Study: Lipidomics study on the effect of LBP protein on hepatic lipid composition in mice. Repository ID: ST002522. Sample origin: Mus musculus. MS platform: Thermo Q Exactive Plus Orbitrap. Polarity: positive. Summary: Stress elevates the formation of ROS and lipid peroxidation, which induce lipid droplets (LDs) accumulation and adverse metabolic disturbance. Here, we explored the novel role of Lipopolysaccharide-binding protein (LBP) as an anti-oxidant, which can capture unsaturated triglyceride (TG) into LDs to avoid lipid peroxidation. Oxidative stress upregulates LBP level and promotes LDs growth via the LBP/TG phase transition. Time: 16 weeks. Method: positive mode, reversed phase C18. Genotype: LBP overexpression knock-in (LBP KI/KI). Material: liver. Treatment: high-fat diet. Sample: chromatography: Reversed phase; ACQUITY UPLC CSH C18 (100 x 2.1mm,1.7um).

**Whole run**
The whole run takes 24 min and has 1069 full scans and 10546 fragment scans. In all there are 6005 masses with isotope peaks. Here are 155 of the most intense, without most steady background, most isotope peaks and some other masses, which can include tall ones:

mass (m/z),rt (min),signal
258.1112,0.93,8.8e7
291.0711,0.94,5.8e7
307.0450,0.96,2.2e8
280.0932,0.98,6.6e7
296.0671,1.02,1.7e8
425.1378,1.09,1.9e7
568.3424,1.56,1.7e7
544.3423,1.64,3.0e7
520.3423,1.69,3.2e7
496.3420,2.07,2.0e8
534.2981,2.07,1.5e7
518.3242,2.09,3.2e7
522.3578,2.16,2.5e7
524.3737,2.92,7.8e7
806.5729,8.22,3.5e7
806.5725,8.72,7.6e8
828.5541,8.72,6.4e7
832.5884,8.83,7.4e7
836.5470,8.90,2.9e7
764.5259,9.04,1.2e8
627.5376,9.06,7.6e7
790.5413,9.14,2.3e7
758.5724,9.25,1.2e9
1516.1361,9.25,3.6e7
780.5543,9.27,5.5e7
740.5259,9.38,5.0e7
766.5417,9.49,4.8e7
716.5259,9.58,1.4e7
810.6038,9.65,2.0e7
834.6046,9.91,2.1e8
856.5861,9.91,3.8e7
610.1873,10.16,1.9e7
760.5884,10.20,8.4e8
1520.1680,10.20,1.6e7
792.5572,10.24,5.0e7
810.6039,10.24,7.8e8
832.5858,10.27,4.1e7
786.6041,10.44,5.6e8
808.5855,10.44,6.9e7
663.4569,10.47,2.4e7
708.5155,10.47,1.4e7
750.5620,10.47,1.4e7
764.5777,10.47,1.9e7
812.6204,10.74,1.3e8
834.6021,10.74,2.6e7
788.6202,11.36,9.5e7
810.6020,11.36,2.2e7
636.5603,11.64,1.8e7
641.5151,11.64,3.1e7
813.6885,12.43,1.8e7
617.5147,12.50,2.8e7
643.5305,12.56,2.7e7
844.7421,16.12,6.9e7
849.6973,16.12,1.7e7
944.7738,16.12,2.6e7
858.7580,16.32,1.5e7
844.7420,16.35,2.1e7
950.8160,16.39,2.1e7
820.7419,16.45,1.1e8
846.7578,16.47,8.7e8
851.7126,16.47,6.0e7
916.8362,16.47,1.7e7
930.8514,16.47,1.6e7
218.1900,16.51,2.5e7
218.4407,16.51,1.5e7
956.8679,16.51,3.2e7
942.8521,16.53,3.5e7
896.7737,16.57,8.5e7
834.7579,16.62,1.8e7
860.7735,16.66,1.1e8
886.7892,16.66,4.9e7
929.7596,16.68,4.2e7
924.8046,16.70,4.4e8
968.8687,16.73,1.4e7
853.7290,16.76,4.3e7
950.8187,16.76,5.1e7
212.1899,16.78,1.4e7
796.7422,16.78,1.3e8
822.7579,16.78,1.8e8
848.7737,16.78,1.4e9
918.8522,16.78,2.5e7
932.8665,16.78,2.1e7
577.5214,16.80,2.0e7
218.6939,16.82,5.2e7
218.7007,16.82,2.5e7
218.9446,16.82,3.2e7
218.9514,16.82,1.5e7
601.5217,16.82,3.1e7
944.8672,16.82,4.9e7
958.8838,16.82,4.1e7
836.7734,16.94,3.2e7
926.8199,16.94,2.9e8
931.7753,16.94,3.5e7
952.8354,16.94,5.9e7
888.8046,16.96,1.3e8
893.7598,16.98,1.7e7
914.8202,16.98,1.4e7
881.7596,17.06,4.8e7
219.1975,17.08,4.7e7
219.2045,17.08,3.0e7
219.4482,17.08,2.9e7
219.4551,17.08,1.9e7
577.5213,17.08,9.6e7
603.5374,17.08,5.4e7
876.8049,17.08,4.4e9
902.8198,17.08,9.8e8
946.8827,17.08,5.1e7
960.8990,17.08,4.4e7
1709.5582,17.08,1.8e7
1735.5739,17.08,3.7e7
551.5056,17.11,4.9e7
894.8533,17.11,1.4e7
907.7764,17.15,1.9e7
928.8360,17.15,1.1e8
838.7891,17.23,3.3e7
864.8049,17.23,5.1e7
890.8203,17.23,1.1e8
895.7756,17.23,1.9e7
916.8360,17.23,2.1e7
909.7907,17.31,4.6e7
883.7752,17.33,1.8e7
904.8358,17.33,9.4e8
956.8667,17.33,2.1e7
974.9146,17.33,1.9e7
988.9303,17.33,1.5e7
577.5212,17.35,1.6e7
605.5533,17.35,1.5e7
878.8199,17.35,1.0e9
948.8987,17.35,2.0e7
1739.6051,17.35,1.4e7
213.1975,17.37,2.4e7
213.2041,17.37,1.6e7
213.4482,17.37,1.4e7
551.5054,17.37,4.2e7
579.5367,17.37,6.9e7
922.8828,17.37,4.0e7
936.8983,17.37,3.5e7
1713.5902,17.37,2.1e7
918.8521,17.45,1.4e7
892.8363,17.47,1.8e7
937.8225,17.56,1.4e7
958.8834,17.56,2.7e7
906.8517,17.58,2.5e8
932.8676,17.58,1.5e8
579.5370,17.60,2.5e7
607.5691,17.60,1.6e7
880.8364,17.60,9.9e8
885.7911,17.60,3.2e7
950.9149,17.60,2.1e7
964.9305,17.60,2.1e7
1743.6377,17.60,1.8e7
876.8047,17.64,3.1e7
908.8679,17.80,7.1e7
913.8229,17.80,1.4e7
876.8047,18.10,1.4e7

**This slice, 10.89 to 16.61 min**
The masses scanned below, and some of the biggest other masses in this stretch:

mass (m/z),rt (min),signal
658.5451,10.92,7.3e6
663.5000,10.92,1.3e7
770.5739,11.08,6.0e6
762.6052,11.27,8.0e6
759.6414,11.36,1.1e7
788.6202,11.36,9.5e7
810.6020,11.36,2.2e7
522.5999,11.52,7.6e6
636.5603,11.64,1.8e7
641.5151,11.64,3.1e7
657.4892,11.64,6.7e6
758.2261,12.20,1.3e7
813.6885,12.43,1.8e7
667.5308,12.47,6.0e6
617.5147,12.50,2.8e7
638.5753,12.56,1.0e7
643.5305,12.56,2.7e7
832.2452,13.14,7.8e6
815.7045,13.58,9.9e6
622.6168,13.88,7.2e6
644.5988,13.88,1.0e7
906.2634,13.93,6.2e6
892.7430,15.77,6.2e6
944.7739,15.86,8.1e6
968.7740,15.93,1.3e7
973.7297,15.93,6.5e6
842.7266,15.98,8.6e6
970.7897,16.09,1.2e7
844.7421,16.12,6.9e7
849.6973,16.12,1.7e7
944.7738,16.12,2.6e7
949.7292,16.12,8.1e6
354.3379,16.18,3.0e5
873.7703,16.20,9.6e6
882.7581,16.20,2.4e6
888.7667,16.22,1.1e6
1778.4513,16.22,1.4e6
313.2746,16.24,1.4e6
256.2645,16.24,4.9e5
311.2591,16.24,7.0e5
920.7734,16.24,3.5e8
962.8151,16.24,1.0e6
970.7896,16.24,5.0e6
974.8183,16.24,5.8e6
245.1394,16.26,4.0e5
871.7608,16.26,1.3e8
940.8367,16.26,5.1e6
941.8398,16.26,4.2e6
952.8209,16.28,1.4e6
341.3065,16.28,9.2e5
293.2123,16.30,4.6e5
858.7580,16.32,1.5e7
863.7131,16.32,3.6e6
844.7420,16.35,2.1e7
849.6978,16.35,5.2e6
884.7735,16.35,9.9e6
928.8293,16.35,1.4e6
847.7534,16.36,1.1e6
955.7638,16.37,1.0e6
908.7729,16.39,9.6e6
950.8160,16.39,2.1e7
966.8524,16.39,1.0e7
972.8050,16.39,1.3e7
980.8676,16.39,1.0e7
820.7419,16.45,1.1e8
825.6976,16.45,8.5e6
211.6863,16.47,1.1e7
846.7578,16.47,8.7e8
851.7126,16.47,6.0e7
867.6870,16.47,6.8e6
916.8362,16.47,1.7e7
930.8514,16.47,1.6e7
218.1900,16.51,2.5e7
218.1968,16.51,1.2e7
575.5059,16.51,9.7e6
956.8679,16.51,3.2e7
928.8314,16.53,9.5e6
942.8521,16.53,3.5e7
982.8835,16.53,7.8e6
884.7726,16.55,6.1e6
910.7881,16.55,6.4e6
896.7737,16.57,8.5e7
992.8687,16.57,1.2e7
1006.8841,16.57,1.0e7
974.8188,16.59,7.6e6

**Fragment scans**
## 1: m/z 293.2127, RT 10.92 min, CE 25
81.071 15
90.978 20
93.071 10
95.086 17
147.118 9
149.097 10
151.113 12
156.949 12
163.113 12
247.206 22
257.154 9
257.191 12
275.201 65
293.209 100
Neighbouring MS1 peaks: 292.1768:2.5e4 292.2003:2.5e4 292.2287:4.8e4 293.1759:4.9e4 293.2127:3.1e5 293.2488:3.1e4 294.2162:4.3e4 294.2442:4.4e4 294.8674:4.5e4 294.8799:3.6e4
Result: Small ions: 151.113 C10H15O+, 149.097 C10H13O+, 95.086 C7H11+, 93.071 C7H9+, 81.071 C6H9+.

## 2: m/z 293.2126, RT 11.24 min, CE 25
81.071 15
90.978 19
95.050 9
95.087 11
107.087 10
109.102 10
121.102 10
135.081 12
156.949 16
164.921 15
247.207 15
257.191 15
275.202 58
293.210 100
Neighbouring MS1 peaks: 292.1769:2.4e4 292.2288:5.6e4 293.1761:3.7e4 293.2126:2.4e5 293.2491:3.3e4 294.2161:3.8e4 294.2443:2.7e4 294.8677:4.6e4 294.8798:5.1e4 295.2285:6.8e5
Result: Losses from the precursor: 2 H2O to 257.191. Small ions: 121.102 C9H13+, 109.102 C8H13+, 107.087 C8H11+, 95.087 C7H11+, 81.071 C6H9+.

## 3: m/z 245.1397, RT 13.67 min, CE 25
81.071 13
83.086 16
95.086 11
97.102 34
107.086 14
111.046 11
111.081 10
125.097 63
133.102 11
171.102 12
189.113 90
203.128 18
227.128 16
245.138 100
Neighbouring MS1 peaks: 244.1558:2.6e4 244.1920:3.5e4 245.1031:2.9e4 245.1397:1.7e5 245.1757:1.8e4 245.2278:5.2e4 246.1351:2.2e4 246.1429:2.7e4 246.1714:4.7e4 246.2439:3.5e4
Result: Losses from the precursor: C6H10O5 to 83.086. Small ions: 125.097 C8H13O+, 107.086 C8H11+, 97.102 C7H13+, 83.086 C6H11+, 81.071 C6H9+.

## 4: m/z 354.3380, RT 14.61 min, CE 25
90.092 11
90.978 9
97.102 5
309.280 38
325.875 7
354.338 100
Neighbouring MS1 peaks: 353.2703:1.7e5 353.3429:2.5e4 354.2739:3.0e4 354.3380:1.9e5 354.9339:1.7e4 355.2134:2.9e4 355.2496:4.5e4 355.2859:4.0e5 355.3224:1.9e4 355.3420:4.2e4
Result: Peaks explained: 309.280 C20H37O2+, 97.102 C7H13+, 90.092 C4H12NO+. C22H44NO2+; most likely C22H43NO2 as [M+H]+. No structure assigned. Class: Fatty Acyls.
Structure candidates for C22H43NO2 [M+H]+, most likely first:
21% 2-(dimethylamino)ethyl (Z)-octadec-9-enoate, CCCCCCCCC=CCCCCCCCC(=O)OCCN(C)C
10% 1-(dimethylamino)ethyl (Z)-octadec-9-enoate, CCCCCCCCC=CCCCCCCCC(=O)OC(C)N(C)C
69% something else

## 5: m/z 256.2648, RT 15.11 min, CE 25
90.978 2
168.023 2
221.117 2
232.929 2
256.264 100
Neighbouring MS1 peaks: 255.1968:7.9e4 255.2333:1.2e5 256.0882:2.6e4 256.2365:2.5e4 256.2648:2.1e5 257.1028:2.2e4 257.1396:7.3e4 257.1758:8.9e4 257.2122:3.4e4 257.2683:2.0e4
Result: Best ion formula, uncertain: C16H34NO+.

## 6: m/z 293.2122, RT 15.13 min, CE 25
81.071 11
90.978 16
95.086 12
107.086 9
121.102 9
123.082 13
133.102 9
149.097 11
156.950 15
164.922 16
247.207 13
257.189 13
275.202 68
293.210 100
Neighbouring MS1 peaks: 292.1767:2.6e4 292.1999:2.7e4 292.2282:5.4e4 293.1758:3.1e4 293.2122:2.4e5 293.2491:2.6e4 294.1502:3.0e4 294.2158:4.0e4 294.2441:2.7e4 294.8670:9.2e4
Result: Losses from the precursor: H2O to 275.202, CH2O2 to 247.207. Small ions: 133.102 C10H13+, 123.082 C8H11O+, 121.102 C9H13+, 95.086 C7H11+, 81.071 C6H9+.

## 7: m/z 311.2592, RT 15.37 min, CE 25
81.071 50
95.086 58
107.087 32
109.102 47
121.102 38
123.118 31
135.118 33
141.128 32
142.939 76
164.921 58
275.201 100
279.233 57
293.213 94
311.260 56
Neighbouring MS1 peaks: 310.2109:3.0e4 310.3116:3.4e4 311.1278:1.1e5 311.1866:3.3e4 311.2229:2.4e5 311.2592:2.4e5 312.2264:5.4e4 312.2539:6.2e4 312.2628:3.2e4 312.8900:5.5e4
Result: Best ion formula, uncertain: C19H35O3+. This spectrum alone may not be enough to confirm it. The spectrum may be mixed.

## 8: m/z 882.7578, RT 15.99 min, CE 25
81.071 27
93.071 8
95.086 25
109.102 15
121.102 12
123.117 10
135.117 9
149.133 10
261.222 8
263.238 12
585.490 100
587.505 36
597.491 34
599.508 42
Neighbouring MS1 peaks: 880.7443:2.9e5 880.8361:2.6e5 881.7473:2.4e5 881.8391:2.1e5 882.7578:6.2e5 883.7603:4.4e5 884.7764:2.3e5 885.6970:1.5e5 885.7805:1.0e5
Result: [M+NH4]+ of TG 53:6, C56H96O6 (rule-based lipid annotation).

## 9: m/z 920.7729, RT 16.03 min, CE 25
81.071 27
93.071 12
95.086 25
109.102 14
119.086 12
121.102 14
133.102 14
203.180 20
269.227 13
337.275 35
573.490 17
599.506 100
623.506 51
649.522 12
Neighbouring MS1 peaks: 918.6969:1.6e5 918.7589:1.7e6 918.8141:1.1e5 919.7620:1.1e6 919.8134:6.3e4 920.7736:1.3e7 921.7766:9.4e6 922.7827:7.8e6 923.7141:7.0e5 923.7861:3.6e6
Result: Assigned ions: 623.506 C41H67O4+, 599.506 C39H67O4+, 95.086 C7H11+, 81.071 C6H9+. Lipid: TG 56:8 (C59H98O6, [M+NH4]+).

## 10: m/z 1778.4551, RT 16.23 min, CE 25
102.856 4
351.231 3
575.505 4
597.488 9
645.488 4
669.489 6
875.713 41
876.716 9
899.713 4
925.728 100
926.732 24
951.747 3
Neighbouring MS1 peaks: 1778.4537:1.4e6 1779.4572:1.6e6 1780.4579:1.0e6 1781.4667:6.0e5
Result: Best ion formula, uncertain: C116H193O12+. Another ion of the same compound would help confirm this. Some main peaks are unassigned, so the spectrum may be mixed.

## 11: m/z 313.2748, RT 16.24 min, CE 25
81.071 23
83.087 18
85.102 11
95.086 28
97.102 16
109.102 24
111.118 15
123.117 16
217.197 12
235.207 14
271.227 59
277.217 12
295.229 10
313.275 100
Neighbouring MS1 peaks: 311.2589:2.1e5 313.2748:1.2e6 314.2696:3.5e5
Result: Fragment formulas: 109.102 C8H13+, 95.086 C7H11+. The ion is C19H37O3+.

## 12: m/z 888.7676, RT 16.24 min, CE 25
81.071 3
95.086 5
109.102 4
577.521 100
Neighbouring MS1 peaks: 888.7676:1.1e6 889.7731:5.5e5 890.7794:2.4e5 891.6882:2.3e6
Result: The ion is C55H102NO7+.

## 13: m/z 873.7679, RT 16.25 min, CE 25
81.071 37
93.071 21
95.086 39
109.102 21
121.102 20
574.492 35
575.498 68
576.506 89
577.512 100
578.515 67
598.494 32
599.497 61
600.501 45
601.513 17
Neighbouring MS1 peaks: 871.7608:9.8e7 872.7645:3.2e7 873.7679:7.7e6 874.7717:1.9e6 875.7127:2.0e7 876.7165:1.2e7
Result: Best ion formula, uncertain: C54H101N2O6+. Another ion of the same compound would help confirm this.

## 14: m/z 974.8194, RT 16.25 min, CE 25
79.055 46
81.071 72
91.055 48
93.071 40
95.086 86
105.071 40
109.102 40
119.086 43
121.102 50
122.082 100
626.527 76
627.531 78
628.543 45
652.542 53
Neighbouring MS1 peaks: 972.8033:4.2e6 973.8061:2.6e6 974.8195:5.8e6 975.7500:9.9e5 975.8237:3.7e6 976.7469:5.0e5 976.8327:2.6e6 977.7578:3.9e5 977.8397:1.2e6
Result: Peaks explained: 95.086 C7H11+, 81.071 C6H9+. Best ion formula, uncertain: C63H108NO6+.

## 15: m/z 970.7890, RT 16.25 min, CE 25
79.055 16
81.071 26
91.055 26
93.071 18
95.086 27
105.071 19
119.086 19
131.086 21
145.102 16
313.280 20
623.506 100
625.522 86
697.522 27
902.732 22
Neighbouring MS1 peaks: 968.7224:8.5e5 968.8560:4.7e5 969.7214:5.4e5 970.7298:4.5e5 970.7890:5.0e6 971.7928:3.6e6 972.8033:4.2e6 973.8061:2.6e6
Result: The ion is C63H104NO6+. Class: Glycerolipids.

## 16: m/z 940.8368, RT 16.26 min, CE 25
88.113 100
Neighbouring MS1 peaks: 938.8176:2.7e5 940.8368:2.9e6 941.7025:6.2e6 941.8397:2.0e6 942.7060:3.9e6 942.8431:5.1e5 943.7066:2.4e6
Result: Best ion formula, uncertain: C60H110NO6+.

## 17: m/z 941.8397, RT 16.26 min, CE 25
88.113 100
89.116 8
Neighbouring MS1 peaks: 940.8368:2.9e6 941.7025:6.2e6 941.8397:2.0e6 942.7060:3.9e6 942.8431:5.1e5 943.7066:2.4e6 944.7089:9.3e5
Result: Best ion formula, uncertain: C60H110NO6+. The selected precursor is its M+1 isotope peak. The spectrum may be mixed.

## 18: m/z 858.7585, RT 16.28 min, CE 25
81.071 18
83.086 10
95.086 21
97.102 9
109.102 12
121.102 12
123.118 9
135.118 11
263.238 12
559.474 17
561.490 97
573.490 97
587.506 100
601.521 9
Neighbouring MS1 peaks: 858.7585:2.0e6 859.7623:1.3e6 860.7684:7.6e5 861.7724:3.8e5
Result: [M+NH4]+ of TG 51:4, C54H96O6 (rule-based lipid annotation). Sum composition; the individual chains are not resolved.

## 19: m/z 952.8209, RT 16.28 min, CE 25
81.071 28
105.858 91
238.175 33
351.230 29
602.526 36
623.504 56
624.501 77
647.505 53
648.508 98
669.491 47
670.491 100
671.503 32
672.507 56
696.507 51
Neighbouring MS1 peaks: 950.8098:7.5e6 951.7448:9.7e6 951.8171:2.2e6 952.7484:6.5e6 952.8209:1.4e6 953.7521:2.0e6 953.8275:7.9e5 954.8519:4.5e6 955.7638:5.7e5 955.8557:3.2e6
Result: Small ions: 81.071 C6H9+. The spectrum may be mixed.

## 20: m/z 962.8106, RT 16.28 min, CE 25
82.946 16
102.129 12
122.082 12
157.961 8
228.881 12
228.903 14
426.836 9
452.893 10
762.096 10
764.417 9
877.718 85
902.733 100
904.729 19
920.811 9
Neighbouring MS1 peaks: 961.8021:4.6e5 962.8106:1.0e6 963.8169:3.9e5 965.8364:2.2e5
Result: Small ions: 122.082 C4H12NO3+, 102.129 C6H16N+.

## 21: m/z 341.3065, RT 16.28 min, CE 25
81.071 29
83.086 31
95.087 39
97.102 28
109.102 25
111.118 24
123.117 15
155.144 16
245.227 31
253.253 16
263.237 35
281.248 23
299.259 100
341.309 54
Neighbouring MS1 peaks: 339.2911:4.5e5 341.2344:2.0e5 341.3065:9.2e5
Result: Assigned ions: 97.102 C7H13+, 95.087 C7H11+, 83.086 C6H11+, 81.071 C6H9+. C21H41O3+; most likely C21H40O3 as [M+H]+. No structure assigned.

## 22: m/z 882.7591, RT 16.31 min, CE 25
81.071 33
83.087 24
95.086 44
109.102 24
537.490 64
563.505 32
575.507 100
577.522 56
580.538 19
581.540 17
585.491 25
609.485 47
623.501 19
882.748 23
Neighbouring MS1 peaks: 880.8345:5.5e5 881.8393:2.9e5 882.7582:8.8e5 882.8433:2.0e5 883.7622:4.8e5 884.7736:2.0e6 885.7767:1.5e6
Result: C56H100NO6+; most likely C56H96O6 as [M+NH4]+. No structure assigned. Class: Glycerolipids.

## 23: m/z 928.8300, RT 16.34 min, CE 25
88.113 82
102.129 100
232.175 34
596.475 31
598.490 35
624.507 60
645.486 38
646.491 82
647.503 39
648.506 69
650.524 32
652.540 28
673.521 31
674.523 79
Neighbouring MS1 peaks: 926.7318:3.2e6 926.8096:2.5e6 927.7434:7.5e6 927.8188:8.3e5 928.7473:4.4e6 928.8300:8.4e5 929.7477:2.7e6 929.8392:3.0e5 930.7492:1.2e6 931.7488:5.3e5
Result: Best ion formula, uncertain: C59H108NO6+. The selected precursor is its M+2 isotope peak. The spectrum may be mixed.

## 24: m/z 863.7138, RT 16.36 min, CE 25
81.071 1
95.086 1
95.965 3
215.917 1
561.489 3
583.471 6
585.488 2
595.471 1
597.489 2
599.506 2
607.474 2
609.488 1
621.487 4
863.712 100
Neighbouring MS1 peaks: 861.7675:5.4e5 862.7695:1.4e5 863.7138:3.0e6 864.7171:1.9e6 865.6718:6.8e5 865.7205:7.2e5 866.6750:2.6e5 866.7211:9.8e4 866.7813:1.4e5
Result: Appears at about the same time as scan 18, and together they fit one molecule, C54H96O6, as [M+NH4]+ there and [M+Na]+ here. That would make the ion C54H96NaO6+.

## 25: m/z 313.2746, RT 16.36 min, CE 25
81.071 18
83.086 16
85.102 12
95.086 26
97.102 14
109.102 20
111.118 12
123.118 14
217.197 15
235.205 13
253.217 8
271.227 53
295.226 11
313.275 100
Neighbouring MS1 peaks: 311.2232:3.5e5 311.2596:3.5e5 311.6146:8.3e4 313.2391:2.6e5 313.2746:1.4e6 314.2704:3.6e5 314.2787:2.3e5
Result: Fragment formulas: 109.102 C8H13+, 95.086 C7H11+, 83.086 C6H11+, 81.071 C6H9+. The ion is C19H37O3+. Possibly formed in the source.

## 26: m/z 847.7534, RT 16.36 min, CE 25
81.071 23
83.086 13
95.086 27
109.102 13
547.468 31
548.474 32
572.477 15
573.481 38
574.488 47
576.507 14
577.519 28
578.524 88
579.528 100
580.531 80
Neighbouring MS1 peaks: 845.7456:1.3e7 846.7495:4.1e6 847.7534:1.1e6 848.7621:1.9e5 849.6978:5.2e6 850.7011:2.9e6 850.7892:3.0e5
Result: The ion is C52H99N2O6+. Another ion of the same compound would help confirm this.

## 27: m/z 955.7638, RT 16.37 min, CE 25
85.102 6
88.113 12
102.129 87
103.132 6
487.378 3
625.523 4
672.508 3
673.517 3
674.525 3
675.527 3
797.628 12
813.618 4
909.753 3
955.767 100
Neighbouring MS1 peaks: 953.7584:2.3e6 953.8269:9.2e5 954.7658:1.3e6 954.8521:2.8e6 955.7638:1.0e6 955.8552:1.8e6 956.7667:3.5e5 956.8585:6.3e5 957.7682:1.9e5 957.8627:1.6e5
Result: Best ion formula, uncertain: C61H102NaO6+. The selected precursor is its M+2 isotope peak. The spectrum may be mixed.

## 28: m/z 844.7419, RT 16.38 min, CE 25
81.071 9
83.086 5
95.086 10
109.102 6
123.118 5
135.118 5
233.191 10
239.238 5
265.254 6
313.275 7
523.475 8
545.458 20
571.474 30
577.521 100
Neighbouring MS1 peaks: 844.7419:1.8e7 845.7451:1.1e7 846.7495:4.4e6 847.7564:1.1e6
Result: Peaks explained: 523.475 C33H63O4+, 233.191 C16H25O+, 95.086 C7H11+, 81.071 C6H9+. Level 3: TG 50:4 | C53H94O6 | [M+NH4]+. Only the total of carbons and double bonds is known.

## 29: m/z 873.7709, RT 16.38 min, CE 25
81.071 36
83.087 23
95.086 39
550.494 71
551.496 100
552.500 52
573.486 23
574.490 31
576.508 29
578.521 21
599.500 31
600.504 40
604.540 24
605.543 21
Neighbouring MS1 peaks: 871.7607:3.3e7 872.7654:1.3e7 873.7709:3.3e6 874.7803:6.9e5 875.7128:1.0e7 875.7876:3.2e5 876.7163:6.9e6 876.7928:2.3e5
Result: Best ion formula, uncertain: C54H101N2O6+. Another ion of the same compound would help confirm this.

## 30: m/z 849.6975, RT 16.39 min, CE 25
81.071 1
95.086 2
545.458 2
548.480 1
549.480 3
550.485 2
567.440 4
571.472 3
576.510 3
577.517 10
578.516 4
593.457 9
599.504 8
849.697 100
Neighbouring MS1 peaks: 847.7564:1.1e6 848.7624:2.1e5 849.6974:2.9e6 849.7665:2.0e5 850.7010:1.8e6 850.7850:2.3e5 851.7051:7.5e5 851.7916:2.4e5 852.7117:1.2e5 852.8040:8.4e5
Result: Comes out with scan 28, and the two masses fit one molecule, C53H94O6, as [M+NH4]+ there and [M+Na]+ here. The ion is then C53H94NaO6+.

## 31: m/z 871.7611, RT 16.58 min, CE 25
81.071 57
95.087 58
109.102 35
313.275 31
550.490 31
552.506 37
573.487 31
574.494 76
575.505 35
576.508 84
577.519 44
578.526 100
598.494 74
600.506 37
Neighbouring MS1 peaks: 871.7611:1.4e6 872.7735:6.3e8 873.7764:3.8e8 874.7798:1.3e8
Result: The ion is C55H100NO6+. The selected precursor is its M+1 isotope peak.

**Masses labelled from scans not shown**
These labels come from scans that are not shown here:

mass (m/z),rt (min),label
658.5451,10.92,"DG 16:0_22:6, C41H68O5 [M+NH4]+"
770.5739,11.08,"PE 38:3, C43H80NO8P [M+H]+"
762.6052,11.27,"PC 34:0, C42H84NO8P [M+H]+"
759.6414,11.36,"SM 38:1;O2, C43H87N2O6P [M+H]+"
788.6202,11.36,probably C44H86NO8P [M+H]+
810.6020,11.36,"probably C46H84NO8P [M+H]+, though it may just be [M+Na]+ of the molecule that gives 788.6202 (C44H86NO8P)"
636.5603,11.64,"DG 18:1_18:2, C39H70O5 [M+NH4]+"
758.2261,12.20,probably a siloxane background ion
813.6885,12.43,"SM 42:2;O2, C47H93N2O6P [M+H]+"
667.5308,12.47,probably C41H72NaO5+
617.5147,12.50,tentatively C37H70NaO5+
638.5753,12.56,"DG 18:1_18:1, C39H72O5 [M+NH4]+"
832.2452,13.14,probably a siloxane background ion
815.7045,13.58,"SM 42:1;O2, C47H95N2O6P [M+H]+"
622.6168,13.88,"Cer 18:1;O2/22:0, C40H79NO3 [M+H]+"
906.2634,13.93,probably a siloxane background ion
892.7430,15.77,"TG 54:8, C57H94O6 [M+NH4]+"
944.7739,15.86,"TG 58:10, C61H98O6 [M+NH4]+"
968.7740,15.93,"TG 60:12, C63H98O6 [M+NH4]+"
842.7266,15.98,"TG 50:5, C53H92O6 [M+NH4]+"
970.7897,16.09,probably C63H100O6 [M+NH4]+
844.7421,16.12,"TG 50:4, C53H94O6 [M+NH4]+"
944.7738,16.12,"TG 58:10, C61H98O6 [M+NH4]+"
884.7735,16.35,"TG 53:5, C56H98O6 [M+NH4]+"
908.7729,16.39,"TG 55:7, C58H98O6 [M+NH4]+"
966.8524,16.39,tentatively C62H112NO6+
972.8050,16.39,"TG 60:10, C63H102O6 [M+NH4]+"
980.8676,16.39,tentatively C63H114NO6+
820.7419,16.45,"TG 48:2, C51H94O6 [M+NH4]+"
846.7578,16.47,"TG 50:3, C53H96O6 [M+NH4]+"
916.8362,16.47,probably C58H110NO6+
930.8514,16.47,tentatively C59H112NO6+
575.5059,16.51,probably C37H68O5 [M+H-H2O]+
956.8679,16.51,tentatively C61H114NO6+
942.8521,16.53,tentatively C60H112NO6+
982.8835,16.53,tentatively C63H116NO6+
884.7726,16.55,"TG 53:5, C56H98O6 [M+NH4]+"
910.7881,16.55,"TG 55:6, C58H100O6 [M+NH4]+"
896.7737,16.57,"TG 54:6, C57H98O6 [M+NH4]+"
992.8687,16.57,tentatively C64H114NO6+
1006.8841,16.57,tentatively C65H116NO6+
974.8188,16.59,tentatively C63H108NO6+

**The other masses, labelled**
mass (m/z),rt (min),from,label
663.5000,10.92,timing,probably [M+Na]+ of the molecule that gives 658.5451 (DG 16:0_22:6)
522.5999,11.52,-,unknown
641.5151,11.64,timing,probably [M+Na]+ of the molecule that gives 636.5603 (DG 18:1_18:2)
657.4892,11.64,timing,probably [M+K]+ of the molecule that gives 636.5603 (DG 18:1_18:2)
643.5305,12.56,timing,probably [M+Na]+ of the molecule that gives 638.5753 (DG 18:1_18:1)
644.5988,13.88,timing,probably [M+Na]+ of the molecule that gives 622.6168 (Cer 18:1;O2/22:0)
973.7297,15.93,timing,probably [M+Na]+ of the molecule that gives 968.7740 (TG 60:12)
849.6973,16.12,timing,probably [M+Na]+ of the molecule that gives 844.7421 (TG 50:4)
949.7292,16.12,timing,probably [M+Na]+ of the molecule that gives 944.7738 (TG 58:10)
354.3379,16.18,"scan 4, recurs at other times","probably C22H43NO2 [M+H]+ (perhaps background, or a peak's tail)"
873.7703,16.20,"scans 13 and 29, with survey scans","probably an isotope peak of 870.7578, and not the ion that its scan alone suggests"
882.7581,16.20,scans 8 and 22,"TG 53:6, C56H96O6 [M+NH4]+"
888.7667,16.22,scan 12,probably C55H102NO7+
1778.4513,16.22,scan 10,tentatively C116H193O12+ (the spectrum may be mixed)
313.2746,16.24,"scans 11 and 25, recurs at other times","C19H37O3+ (perhaps background, or a peak's tail)"
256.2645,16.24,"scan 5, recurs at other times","tentatively C16H34NO+ (perhaps background, or a peak's tail)"
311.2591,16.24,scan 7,tentatively C19H35O3+ (the spectrum may be mixed)
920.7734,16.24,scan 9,"TG 56:8, C59H98O6 [M+NH4]+"
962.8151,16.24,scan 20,unknown
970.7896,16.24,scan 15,C63H104NO6+
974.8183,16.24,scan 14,tentatively C63H108NO6+
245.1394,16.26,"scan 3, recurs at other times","unknown (perhaps background, or a peak's tail)"
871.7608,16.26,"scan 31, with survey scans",probably an isotope peak of 870.7578
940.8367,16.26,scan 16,tentatively C60H110NO6+
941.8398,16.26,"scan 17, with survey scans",probably an isotope peak of 940.8367
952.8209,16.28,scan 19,unknown
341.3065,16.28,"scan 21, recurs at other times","probably C21H40O3 [M+H]+ (perhaps background, or a peak's tail)"
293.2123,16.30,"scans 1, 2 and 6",unknown
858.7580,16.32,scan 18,"TG 51:4, C54H96O6 [M+NH4]+"
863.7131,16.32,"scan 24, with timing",probably [M+Na]+ of the molecule that gives 858.7580 (TG 51:4)
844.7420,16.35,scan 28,"TG 50:4, C53H94O6 [M+NH4]+"
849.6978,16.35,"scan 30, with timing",probably [M+Na]+ of the molecule that gives 844.7420 (TG 50:4)
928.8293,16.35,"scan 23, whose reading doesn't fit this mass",unknown
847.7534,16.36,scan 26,probably C52H99N2O6+
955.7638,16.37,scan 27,perhaps an isotope peak of C61H102NaO6+
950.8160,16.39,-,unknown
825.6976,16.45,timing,probably [M+Na]+ of the molecule that gives 820.7419 (TG 48:2)
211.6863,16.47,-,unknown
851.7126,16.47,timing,probably [M+Na]+ of the molecule that gives 846.7578 (TG 50:3)
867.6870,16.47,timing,probably [M+K]+ of the molecule that gives 846.7578 (TG 50:3)
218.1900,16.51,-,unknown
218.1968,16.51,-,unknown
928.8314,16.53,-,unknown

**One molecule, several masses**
- At 10.92 min, 2 masses probably come from one molecule, DG 16:0_22:6 (C41H68O5): 658.5451 [M+NH4]+ and 663.5000 [M+Na]+.
- At 11.64 min, 3 masses probably come from one molecule, DG 18:1_18:2 (C39H70O5): 636.5603 [M+NH4]+, 641.5151 [M+Na]+ and 657.4892 [M+K]+.
- At 12.56 min, 2 masses probably come from one molecule, DG 18:1_18:1 (C39H72O5): 638.5753 [M+NH4]+ and 643.5305 [M+Na]+.
- At 13.88 min, 2 masses probably come from one molecule, Cer 18:1;O2/22:0 (C40H79NO3): 622.6168 [M+H]+ and 644.5988 [M+Na]+.
- At 15.93 min, 2 masses probably come from one molecule, TG 60:12 (C63H98O6): 968.7740 [M+NH4]+ and 973.7297 [M+Na]+.
- At 16.12 min, 2 masses probably come from one molecule, TG 50:4 (C53H94O6): 844.7421 [M+NH4]+ and 849.6973 [M+Na]+.
- At 16.12 min, 2 masses probably come from one molecule, TG 58:10 (C61H98O6): 944.7738 [M+NH4]+ and 949.7292 [M+Na]+.
- At 16.32 min, 2 masses probably come from one molecule, TG 51:4 (C54H96O6): 858.7580 [M+NH4]+ and 863.7131 [M+Na]+.
- At 16.35 min, 2 masses probably come from one molecule, TG 50:4 (C53H94O6): 844.7420 [M+NH4]+ and 849.6978 [M+Na]+.
- At 16.45 min, 2 masses probably come from one molecule, TG 48:2 (C51H94O6): 820.7419 [M+NH4]+ and 825.6976 [M+Na]+.
- At 16.47 min, 3 masses probably come from one molecule, TG 50:3 (C53H96O6): 846.7578 [M+NH4]+, 851.7126 [M+Na]+ and 867.6870 [M+K]+.